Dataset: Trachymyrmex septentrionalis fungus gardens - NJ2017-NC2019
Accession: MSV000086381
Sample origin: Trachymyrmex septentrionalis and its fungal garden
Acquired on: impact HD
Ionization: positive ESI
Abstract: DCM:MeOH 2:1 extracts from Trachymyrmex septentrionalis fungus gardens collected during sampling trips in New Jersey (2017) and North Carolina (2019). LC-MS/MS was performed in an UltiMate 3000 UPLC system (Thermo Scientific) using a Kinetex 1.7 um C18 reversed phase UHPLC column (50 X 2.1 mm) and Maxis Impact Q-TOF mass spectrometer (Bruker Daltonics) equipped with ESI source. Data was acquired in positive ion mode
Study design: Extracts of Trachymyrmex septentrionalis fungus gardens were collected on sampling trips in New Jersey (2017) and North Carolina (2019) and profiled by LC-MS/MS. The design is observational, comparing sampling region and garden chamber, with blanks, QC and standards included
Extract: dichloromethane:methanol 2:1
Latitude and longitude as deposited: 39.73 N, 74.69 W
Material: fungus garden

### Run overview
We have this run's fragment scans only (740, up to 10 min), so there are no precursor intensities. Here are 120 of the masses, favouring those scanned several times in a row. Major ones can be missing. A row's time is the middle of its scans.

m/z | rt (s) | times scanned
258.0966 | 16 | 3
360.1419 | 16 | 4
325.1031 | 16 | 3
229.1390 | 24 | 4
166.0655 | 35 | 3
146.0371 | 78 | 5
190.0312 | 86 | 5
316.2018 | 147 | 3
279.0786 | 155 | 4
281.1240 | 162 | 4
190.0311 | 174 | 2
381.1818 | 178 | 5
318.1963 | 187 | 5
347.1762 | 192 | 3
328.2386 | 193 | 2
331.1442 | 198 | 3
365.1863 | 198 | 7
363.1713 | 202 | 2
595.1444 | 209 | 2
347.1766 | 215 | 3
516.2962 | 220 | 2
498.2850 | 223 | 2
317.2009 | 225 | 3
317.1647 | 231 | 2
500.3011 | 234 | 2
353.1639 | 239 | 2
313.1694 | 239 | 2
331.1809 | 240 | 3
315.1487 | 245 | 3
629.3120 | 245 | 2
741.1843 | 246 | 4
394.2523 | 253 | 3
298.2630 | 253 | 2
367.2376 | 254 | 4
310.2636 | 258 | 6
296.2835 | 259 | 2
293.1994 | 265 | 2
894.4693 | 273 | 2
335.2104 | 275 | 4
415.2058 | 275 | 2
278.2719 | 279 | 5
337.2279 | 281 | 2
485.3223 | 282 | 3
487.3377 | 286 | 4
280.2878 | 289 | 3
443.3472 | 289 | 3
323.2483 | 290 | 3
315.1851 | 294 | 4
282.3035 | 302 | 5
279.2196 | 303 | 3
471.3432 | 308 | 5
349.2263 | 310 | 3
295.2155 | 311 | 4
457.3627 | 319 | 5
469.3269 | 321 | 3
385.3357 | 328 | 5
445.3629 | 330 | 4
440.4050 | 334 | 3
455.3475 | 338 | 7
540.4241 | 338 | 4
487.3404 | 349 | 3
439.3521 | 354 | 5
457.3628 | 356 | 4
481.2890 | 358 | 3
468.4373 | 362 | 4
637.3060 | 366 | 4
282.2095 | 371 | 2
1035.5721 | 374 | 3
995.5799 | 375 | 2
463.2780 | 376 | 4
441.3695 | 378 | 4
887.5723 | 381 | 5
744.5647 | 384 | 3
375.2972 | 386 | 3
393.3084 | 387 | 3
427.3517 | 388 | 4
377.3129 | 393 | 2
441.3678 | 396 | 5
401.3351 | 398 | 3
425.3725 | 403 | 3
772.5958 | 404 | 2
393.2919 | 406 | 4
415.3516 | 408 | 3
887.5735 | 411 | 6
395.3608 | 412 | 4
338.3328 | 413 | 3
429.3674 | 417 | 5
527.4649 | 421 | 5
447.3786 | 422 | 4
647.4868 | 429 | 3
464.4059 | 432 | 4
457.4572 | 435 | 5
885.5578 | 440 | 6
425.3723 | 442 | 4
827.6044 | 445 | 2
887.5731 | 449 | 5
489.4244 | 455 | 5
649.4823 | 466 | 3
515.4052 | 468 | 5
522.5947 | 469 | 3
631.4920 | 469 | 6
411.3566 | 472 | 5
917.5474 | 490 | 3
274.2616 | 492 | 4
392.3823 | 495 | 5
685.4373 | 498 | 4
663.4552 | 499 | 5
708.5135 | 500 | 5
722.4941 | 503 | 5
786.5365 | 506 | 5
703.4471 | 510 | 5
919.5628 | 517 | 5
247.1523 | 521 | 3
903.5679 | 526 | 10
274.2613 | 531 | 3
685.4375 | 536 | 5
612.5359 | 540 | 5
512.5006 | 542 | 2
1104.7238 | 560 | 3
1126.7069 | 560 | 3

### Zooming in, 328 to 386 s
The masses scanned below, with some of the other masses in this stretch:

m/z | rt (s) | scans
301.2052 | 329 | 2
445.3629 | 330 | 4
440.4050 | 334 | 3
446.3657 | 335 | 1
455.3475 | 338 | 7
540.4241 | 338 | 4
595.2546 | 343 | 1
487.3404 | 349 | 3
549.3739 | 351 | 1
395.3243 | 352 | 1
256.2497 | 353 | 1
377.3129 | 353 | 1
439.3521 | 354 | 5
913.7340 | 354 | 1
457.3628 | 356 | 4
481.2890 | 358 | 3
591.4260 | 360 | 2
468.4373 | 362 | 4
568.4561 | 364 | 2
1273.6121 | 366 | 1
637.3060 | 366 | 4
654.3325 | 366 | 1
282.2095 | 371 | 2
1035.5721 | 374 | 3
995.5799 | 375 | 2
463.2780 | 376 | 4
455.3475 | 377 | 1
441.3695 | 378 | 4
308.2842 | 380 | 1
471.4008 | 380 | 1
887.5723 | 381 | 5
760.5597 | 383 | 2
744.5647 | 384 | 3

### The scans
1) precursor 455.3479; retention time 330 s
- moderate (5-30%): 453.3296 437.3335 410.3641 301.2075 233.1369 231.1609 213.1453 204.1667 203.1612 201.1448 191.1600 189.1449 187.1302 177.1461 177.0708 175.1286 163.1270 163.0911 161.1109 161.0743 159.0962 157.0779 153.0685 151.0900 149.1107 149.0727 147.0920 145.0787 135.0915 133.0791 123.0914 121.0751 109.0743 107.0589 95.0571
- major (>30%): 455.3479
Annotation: Low-mass fragments fit 147.0920 C9H11N2+, 135.0915 C8H11N2+, 123.0914 C7H11N2+.

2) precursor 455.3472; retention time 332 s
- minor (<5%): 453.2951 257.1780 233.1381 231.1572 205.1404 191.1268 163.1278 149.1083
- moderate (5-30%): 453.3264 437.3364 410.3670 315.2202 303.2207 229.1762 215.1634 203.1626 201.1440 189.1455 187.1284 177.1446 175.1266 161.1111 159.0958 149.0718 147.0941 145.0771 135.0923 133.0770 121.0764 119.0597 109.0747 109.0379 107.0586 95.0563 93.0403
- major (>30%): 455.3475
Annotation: Mass differences fit H2O to 437.3364. Low-mass fragments fit 121.0764 C7H9N2+.

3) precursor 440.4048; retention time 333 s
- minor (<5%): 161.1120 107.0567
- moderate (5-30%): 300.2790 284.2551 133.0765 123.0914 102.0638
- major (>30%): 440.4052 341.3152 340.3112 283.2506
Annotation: Low-mass fragments fit 133.0765 C8H9N2+, 123.0914 C7H11N2+.

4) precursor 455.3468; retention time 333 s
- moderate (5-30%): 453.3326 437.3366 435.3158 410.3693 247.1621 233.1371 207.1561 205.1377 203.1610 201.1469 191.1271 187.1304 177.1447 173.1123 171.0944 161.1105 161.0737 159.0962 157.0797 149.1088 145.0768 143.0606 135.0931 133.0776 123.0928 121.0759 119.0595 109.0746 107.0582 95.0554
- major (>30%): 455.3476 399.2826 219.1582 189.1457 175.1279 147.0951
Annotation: Mass differences fit C4H8 to 399.2826. Low-mass fragments fit 143.0606 C9H7N2+, 121.0759 C7H9N2+.

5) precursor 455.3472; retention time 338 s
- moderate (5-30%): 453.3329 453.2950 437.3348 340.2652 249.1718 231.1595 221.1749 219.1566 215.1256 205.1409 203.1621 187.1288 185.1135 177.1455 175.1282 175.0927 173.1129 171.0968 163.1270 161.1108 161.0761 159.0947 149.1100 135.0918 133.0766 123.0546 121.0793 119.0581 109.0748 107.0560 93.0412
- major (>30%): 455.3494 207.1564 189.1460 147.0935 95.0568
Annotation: Mass differences fit H2O to 437.3348. Low-mass fragments fit 135.0918 C8H11N2+.

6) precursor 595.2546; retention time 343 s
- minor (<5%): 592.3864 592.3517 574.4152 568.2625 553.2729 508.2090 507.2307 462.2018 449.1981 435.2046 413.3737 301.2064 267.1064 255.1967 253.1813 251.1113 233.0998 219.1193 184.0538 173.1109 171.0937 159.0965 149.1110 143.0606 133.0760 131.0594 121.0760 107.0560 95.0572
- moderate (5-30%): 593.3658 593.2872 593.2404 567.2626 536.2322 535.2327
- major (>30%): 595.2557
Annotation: Mass differences fit C2H4O2 to 535.2327. Low-mass fragments fit 143.0606 C9H7N2+, 133.0760 C8H9N2+, 121.0760 C7H9N2+.

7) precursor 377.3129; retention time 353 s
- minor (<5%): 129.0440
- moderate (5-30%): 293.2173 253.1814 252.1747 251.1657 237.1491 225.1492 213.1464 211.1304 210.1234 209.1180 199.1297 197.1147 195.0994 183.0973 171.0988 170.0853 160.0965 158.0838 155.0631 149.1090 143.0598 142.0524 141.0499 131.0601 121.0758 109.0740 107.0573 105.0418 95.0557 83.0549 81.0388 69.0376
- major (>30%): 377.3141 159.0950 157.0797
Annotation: Low-mass fragments fit 131.0601 C8H7N2+, 121.0758 C7H9N2+.

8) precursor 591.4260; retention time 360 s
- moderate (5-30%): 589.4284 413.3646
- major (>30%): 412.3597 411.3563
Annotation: Ion formula probably C35H59O7+. A better scan would help confirm this. Some main peaks are unassigned, so the spectrum may be mixed.

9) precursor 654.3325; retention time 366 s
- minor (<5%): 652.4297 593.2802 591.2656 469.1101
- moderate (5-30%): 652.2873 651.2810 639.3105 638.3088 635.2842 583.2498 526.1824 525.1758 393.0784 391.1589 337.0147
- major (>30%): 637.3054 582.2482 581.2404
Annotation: Ion formula probably C33H54NO8P2+. The call may need more than this one scan.

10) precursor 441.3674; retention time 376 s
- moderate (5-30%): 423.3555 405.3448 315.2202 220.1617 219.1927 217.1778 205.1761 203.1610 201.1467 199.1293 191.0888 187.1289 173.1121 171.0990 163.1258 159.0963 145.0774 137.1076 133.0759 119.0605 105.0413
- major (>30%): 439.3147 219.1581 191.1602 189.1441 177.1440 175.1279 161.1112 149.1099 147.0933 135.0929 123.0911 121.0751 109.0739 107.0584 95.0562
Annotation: Mass differences fit H2O to 423.3555, 2 H2O to 405.3448. Low-mass fragments fit 137.1076 C8H13N2+, 133.0759 C8H9N2+, 119.0605 C7H7N2+.

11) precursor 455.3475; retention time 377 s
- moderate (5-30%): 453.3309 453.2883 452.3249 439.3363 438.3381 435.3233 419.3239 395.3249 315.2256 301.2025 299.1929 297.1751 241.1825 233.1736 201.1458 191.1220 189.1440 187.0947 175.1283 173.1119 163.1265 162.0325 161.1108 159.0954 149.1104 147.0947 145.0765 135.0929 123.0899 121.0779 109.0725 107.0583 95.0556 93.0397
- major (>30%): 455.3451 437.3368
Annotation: Mass differences fit H2O to 437.3368. Low-mass fragments fit 145.0765 C9H9N2+.

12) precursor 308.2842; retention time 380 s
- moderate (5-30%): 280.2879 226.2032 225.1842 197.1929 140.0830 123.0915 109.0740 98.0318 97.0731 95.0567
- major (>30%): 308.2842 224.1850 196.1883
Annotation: Mass differences fit CO to 280.2879.

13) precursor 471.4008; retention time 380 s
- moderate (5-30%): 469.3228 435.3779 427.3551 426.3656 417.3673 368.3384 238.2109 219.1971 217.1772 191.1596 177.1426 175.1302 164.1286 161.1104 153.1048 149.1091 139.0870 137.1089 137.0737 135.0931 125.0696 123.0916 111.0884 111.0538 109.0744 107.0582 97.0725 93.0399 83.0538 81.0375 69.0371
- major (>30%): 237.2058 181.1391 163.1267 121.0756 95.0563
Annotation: Mass differences fit 2 H2O to 435.3779, 3 H2O to 417.3673. Low-mass fragments fit 139.0870 C7H11N2O+, 123.0916 C7H11N2+, 121.0756 C7H9N2+.

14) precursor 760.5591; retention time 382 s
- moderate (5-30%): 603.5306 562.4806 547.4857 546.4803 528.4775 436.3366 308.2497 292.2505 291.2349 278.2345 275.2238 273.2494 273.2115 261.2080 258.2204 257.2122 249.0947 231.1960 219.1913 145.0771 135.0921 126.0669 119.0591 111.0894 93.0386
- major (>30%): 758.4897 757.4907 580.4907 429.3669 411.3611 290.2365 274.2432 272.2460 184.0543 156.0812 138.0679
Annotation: Low-mass fragments fit 156.0812 C11H10N+, 135.0921 C8H11N2+.

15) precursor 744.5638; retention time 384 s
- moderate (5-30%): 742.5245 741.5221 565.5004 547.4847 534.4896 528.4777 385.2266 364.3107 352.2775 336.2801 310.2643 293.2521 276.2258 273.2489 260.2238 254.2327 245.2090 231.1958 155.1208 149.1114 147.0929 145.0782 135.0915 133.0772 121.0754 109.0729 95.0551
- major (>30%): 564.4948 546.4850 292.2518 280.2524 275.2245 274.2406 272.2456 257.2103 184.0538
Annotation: Ion formula probably C41H78NO10+. Some main peaks are unassigned, so the spectrum may be mixed.

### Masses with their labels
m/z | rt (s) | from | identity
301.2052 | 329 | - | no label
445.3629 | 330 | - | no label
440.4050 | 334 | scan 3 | no label
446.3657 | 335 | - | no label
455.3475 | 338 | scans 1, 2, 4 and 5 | no label
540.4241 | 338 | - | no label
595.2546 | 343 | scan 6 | no label
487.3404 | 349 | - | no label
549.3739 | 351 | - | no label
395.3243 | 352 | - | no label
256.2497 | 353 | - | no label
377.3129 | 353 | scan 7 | no label
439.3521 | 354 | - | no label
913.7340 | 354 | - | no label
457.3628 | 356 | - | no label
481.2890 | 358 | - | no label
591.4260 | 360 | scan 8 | tentatively C35H59O7+ (the spectrum may be mixed)
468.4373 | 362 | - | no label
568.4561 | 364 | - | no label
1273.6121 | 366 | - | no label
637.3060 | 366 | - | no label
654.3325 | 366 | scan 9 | tentatively C33H54NO8P2+
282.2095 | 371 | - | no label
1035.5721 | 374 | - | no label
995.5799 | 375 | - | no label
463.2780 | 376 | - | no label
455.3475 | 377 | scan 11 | no label
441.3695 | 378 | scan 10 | no label
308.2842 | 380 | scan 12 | no label
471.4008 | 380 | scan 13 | no label
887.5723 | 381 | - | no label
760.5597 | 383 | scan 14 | no label
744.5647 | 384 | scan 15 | tentatively C41H78NO10+ (the spectrum may be mixed)